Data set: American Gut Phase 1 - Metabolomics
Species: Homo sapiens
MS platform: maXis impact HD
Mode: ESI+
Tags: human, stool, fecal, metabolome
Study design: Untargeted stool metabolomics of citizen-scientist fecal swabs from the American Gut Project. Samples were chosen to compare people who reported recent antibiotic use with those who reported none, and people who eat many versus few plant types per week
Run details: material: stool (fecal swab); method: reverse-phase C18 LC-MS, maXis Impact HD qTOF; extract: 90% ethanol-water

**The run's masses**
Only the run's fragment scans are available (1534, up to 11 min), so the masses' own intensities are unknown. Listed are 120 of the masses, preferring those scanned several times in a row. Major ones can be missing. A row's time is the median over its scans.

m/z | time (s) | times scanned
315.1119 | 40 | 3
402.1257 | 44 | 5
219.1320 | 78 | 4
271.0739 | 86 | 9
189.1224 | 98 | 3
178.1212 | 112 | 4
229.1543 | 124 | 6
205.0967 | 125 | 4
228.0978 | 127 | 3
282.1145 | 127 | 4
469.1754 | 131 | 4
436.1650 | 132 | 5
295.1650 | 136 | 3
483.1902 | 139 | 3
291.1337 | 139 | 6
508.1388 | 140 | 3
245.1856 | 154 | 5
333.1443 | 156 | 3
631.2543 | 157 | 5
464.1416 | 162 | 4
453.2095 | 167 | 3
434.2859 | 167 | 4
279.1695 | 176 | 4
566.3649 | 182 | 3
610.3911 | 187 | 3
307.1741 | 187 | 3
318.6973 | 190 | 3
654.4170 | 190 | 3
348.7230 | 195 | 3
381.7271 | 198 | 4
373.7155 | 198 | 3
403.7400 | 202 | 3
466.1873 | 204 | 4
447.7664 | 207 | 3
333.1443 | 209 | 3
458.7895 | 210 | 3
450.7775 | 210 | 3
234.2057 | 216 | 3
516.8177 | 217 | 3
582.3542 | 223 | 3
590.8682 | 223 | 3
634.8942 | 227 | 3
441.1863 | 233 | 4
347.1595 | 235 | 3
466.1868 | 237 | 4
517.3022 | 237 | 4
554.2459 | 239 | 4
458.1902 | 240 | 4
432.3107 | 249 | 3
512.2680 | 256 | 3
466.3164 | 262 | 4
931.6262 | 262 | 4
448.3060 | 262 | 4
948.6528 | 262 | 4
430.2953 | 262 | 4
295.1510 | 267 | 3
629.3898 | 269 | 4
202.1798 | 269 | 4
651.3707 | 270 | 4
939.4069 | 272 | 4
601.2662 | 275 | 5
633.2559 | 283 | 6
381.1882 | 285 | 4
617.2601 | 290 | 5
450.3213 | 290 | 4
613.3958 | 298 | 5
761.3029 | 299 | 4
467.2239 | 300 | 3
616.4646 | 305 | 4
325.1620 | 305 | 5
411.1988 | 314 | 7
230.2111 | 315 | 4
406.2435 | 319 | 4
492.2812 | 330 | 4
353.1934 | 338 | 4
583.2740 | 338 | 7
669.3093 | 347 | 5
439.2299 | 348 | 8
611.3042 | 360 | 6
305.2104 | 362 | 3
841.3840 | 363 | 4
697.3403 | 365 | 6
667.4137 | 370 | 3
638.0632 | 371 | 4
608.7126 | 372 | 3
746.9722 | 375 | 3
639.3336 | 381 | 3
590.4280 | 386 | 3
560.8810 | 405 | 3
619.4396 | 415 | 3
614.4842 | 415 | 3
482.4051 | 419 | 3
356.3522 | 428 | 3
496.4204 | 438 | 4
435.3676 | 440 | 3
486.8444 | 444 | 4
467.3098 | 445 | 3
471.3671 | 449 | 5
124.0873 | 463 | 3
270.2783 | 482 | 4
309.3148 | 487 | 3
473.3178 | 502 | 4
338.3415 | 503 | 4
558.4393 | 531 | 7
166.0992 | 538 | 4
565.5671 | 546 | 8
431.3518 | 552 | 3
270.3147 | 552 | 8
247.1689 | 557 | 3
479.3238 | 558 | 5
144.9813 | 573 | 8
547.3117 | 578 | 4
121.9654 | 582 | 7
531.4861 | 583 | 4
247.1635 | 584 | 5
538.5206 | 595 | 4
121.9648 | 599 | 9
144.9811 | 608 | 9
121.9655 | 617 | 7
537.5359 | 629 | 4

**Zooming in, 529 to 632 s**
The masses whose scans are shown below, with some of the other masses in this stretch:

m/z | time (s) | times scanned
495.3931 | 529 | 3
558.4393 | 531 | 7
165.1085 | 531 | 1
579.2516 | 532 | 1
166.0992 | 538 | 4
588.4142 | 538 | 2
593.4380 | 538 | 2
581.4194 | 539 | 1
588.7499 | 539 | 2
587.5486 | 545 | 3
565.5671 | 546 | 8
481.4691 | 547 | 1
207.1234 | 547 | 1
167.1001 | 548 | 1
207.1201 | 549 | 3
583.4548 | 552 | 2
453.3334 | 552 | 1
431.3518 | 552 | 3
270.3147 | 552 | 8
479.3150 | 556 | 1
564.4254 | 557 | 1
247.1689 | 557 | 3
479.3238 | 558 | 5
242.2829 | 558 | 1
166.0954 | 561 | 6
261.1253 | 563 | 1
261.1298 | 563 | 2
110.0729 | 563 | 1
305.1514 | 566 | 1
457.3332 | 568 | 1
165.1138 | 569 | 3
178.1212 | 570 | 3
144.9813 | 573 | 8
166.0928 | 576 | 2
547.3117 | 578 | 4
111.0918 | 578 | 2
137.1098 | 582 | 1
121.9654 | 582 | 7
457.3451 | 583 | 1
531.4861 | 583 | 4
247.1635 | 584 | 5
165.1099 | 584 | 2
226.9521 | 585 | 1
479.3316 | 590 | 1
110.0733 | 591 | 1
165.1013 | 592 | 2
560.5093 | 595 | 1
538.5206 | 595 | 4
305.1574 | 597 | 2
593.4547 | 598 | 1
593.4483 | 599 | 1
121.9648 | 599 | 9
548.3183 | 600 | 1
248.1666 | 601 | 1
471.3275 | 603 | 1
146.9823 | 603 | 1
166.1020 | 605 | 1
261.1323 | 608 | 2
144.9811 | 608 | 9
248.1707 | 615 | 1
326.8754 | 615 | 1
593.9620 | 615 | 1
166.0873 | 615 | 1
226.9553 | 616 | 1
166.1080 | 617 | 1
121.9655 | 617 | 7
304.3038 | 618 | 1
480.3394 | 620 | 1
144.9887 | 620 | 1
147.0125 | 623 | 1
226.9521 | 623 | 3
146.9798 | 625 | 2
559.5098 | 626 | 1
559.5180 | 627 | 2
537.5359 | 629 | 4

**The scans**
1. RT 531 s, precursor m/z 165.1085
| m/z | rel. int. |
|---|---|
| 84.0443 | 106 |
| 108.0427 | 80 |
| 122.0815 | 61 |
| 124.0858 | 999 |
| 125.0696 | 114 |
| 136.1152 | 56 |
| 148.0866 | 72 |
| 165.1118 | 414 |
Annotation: Formula: undetermined. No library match.

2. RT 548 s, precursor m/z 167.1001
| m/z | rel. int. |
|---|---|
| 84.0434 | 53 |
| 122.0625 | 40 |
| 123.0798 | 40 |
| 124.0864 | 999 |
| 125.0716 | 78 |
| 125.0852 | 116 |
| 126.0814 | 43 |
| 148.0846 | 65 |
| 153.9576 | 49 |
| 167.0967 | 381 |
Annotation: Ion C8H12N3O+, likely [M+H]+ of C8H11N3O; structure open. What was isolated is the M+1 isotope of that ion.

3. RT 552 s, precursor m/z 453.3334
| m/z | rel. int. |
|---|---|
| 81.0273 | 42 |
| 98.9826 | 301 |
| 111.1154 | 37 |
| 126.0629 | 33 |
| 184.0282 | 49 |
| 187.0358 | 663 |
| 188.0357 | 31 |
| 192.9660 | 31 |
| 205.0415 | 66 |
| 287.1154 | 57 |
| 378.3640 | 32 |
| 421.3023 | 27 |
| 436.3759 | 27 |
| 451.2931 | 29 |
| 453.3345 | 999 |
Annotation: Ion formula probably C30H45O3+. This scan alone may not settle the call.

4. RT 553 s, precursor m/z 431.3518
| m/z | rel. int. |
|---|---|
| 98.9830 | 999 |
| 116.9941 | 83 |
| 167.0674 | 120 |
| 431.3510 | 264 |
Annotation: Ion formula probably C28H47O3+. This scan alone may not settle the call. Much of the strong signal is not assigned to this ion.

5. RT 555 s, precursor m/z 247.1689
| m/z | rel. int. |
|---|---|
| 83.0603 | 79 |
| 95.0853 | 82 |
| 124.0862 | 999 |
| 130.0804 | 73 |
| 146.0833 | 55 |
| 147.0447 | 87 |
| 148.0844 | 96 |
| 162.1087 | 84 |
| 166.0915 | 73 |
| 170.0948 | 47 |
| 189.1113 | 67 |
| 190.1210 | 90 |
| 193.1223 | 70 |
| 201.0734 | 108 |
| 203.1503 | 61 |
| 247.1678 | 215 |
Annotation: Ion formula probably C16H23O2+. This scan alone may not settle the call. Much of the strong signal is not assigned to this ion.

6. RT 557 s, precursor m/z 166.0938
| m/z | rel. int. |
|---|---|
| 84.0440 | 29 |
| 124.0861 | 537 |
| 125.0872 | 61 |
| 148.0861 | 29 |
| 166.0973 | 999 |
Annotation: Ion formula probably C10H13O2+. What was isolated is the M+1 isotope of that ion.

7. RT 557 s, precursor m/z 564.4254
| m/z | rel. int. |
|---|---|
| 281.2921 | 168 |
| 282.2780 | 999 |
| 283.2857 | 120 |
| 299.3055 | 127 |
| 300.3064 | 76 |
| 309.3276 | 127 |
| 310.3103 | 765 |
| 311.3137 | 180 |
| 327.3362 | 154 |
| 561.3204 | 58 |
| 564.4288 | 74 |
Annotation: Ion formula probably C33H58NO6+.
Peaks: m/z 282.2780 C18H36NO+ | m/z 310.3103 C20H40NO+ | m/z 564.4288 C33H58NO6+ precursor

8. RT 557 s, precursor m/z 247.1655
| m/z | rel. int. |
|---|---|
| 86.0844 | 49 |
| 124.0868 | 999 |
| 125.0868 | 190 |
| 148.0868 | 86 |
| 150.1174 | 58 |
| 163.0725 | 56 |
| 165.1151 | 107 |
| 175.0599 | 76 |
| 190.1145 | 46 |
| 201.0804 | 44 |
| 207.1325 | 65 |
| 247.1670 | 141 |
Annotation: Composition C12H19N6+; not identified further. This scan alone may not settle the call.
Peaks: m/z 124.0868 C6H10N3+ | m/z 148.0868 C8H10N3+ loss of C4H9N3 | m/z 163.0725 C6H7N6+ loss of C6H12 | m/z 247.1670 C12H19N6+ precursor

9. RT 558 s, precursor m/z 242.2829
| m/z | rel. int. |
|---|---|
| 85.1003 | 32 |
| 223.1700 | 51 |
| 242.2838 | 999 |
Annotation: Ion formula probably C16H36N+. This scan alone may not settle the call.

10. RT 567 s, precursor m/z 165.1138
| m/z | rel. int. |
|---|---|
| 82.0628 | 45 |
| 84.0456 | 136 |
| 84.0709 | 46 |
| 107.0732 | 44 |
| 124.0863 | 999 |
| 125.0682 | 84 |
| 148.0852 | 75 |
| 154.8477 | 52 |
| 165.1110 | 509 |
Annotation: Low-mass fragments fit 124.0863 C6H10N3+. Ranked ion formulas (unconfirmed): C8H13N4+, score 0.59. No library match.

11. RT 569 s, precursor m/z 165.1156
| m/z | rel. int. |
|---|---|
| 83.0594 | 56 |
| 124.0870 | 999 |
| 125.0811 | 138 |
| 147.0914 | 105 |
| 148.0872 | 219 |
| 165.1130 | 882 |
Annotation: Formula: undetermined. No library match.

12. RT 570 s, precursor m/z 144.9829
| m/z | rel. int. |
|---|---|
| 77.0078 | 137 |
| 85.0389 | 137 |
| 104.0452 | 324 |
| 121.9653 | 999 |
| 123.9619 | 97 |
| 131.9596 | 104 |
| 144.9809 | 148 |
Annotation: Reads as inorganic or metal-containing ion.

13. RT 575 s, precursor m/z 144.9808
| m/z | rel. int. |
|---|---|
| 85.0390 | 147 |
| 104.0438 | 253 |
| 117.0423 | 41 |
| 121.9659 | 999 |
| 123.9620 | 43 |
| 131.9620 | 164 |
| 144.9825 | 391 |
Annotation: Ion formula probably C2H7ClO3P+. This scan alone may not settle the call. Much of the strong signal is not assigned to this ion.

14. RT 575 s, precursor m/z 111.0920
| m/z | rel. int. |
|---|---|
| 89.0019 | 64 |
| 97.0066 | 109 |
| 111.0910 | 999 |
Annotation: Composition C6H11N2+; not identified further. This scan alone may not settle the call.

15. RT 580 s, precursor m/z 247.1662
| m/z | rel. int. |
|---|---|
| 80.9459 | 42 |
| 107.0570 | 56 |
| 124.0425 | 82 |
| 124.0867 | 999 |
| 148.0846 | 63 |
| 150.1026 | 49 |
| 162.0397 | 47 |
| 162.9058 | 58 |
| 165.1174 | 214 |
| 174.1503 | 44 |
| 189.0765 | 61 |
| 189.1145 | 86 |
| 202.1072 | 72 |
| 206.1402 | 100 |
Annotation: Ion formula probably C12H19N6+. This scan alone may not settle the call.
Peaks: m/z 124.0867 C6H10N3+ | m/z 150.1026 C8H12N3+ loss of C4H7N3 | m/z 202.1072 C10H12N5+ loss of C2H7N | m/z 206.1402 C10H16N5+ loss of C2H3N

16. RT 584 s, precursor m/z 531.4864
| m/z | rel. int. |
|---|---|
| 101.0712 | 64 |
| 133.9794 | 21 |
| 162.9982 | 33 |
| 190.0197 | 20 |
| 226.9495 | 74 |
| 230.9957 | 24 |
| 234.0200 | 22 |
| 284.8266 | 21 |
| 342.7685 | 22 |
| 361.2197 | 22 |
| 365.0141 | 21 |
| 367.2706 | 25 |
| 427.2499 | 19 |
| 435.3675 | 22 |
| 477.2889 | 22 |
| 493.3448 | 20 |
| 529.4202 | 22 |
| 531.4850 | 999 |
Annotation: Ion formula probably C32H64N2NaO2+. Another ion of the same compound would help confirm this.

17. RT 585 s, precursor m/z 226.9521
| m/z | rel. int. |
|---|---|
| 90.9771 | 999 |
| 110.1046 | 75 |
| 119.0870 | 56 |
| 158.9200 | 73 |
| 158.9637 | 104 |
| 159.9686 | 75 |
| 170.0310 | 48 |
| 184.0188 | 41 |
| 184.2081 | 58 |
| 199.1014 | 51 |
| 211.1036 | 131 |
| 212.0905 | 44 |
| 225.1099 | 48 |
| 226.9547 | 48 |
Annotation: Reads as salt cluster ion. This scan alone may not settle the call.

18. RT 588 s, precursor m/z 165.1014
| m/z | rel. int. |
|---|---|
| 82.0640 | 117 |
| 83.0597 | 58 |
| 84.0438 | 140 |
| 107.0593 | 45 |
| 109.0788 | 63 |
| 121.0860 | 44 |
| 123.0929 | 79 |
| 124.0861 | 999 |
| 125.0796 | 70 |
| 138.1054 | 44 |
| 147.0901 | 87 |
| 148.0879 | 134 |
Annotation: Low-mass fragments fit 124.0861 C6H10N3+, 84.0438 C4H6NO+, 83.0597 C4H7N2+. Formula: undetermined. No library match.

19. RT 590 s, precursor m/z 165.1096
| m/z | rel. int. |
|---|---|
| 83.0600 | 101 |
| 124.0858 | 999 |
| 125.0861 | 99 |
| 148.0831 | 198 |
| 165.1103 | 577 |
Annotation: Losses from the precursor: NH3 to 148.0831. Low-mass fragments fit 83.0600 C4H7N2+. Formula: undetermined. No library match.

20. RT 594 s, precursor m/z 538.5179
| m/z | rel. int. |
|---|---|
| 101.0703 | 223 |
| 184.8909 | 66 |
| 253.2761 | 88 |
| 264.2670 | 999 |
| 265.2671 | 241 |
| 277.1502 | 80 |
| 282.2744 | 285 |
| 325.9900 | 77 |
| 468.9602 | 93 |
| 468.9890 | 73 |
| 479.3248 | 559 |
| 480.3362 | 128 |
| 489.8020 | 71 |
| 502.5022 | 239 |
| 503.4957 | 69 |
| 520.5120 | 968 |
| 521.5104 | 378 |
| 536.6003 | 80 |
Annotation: Ion C34H68NO3+, likely [M+H]+ of C34H67NO3; structure open.

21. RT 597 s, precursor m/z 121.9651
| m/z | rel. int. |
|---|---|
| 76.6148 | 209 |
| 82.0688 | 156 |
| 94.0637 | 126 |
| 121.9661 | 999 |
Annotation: Reads as inorganic or metal-containing ion. This scan alone may not settle the call.

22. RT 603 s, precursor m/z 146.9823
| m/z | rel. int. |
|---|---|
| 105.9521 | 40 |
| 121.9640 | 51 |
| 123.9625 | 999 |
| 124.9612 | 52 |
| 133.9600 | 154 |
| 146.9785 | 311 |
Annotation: Reads as inorganic or metal-containing ion.

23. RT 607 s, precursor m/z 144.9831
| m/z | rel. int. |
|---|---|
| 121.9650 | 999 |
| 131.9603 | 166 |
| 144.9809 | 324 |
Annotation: Ion formula probably C5H2N2NaS+. This scan alone may not settle the call. Much of the strong signal is not assigned to this ion.

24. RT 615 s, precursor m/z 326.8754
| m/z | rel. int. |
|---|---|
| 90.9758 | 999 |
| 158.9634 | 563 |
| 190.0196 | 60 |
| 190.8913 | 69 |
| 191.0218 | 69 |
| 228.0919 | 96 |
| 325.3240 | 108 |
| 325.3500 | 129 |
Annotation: Probably not a sample metabolite as such: salt cluster ion, C2H4O4Cl2F3Na3K+. This scan alone may not settle the call.

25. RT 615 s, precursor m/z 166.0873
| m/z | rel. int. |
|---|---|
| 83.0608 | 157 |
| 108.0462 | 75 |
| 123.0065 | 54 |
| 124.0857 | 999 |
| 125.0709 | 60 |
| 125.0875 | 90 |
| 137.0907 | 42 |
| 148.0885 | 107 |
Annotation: Formula: undetermined. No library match.

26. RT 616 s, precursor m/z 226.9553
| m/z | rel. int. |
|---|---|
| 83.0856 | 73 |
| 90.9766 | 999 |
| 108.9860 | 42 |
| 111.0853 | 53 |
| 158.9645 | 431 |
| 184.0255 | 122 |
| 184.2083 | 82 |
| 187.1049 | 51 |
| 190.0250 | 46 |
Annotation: Probably not a sample metabolite as such: salt cluster ion, C3H3O6Na4+.

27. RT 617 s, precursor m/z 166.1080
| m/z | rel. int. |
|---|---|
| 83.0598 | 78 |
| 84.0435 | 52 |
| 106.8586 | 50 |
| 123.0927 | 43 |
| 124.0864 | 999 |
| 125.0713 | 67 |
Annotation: Ion C7H12N5+, likely [M+H]+ of C7H11N5; structure open. This scan alone may not settle the call.
Peaks: m/z 83.0598 C4H7N2+ loss of C3H5N3 | m/z 124.0864 C6H10N3+ loss of CH2N2
Structure candidates for C7H11N5 [M+H]+, most likely first: 2-(4,6-dimethylpyrimidin-2-yl)guanidine, Cc1cc(C)nc(N=C(N)N)n1 (0.15) | 2-(2,6-dimethylpyrimidin-4-yl)guanidine, Cc1cc(N=C(N)N)nc(C)n1 (0.06) | other (0.79)

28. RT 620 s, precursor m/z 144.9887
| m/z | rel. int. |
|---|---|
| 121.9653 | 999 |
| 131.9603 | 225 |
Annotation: Reads as inorganic or metal-containing ion.

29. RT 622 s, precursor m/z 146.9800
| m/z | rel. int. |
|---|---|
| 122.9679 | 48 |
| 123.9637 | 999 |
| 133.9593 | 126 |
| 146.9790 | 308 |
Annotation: Reads as inorganic or metal-containing ion.

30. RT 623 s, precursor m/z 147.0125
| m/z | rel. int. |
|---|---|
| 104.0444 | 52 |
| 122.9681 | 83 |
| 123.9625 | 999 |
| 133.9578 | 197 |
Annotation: Reads as inorganic or metal-containing ion.

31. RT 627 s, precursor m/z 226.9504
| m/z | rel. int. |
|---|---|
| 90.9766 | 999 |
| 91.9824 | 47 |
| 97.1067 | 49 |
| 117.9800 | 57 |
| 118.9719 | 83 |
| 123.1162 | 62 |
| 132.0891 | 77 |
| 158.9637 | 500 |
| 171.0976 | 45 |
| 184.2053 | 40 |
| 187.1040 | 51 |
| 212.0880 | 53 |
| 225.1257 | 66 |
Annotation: Reads as salt cluster ion. This scan alone may not settle the call.

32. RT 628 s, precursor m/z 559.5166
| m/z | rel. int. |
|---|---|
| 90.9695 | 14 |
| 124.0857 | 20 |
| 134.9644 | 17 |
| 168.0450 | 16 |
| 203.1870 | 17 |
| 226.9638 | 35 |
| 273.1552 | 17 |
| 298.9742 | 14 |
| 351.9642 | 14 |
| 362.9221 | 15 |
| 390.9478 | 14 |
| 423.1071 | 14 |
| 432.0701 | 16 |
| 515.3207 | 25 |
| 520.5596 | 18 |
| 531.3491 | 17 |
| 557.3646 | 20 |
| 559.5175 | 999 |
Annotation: Ion formula probably C34H68N2NaO2+. Another ion of the same compound would help confirm this.

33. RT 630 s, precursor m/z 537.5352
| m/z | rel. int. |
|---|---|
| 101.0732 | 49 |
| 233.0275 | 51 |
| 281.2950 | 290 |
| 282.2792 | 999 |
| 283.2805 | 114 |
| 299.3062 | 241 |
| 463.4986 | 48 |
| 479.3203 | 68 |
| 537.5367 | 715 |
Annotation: Ion C34H69N2O2+, likely [M+H]+ of C34H68N2O2; structure open. This scan alone may not settle the call.
Peaks: m/z 281.2950 C18H37N2+ | m/z 282.2792 C18H36NO+ | m/z 299.3062 C18H39N2O+ | m/z 463.4986 C31H63N2+ loss of C3H6O2 | m/z 537.5367 C34H69N2O2+ precursor
Structure candidates for C34H68N2O2 [M+H]+, most likely first: N-[2-(hexadecanoylamino)ethyl]hexadecanamide, CCCCCCCCCCCCCCCC(=O)NCCNC(=O)CCCCCCCCCCCCCCC (0.24) | 2-hexyl-N-[2-(2-hexyldecanoylamino)ethyl]decanamide, CCCCCCCCC(CCCCCC)C(=O)NCCNC(=O)C(CCCCCC)CCCCCCCC (0.04) | other (0.72)

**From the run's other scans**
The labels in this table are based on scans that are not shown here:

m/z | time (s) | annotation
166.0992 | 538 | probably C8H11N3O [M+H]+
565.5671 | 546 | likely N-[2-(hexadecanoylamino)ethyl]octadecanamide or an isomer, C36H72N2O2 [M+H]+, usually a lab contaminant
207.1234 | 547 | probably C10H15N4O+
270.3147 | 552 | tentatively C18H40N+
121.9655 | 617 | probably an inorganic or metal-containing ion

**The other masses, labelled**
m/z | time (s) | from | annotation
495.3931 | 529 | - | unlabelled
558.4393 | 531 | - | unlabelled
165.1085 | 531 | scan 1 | unlabelled
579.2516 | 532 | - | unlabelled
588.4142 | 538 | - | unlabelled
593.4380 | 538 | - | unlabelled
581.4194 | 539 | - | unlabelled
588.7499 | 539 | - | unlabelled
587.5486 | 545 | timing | probably [M+Na]+ of the molecule that gives 565.5671 (likely N-[2-(hexadecanoylamino)ethyl]octadecanamide or an isomer), usually a lab contaminant
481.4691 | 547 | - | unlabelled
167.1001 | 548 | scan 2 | perhaps an isotope peak of C8H12N3O+
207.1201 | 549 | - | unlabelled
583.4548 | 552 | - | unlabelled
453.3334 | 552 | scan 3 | tentatively C30H45O3+
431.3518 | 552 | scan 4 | tentatively C28H47O3+ (the spectrum may be mixed)
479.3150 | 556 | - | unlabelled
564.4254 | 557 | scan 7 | tentatively C33H58NO6+
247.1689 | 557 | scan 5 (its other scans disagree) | tentatively C16H23O2+ (the spectrum may be mixed)
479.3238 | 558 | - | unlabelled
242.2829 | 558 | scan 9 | tentatively C16H36N+
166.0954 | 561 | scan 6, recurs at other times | perhaps an isotope peak of C10H13O2+ (perhaps background, or a peak's tail)
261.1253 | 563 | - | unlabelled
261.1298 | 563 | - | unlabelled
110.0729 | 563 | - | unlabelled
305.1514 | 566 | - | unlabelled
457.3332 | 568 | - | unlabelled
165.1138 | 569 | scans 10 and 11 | unlabelled
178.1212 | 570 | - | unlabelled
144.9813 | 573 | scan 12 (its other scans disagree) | probably an inorganic or metal-containing ion
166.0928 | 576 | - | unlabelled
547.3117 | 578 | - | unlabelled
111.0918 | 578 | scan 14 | probably C6H11N2+
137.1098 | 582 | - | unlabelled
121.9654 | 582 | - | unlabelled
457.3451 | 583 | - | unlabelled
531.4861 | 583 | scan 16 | tentatively C32H64N2NaO2+
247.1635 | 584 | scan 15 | tentatively C12H19N6+
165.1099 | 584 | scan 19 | unlabelled
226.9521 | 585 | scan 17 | probably a salt cluster ion
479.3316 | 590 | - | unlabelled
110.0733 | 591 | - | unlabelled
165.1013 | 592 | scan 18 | unlabelled
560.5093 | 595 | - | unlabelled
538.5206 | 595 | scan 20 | probably C34H67NO3 [M+H]+
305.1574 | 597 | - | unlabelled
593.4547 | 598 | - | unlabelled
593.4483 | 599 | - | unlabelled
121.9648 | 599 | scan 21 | probably an inorganic or metal-containing ion
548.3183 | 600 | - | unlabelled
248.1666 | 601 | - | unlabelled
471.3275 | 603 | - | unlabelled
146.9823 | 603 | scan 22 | probably an inorganic or metal-containing ion
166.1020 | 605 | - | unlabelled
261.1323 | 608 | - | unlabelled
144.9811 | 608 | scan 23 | tentatively C5H2N2NaS+ (the spectrum may be mixed)
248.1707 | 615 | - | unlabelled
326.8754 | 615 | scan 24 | probably a salt cluster ion
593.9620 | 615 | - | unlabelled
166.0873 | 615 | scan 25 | unlabelled
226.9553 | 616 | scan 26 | probably a salt cluster ion
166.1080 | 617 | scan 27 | probably C7H11N5 [M+H]+
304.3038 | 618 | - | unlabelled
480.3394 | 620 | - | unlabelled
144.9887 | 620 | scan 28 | probably an inorganic or metal-containing ion
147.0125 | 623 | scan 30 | probably an inorganic or metal-containing ion
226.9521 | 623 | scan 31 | probably a salt cluster ion
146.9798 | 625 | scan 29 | probably an inorganic or metal-containing ion
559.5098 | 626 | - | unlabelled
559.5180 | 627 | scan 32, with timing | probably [M+Na]+ of the molecule that gives 537.5359 (C34H68N2O2)
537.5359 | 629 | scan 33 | probably C34H68N2O2 [M+H]+

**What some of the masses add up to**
- At 546 s, 2 masses probably come from one molecule, likely N-[2-(hexadecanoylamino)ethyl]octadecanamide or an isomer (C36H72N2O2), usually a lab contaminant: 565.5671 [M+H]+ and 587.5486 [M+Na]+.
- At 629 s, 2 masses probably come from one molecule, C34H68N2O2: 537.5359 [M+H]+ and 559.5180 [M+Na]+.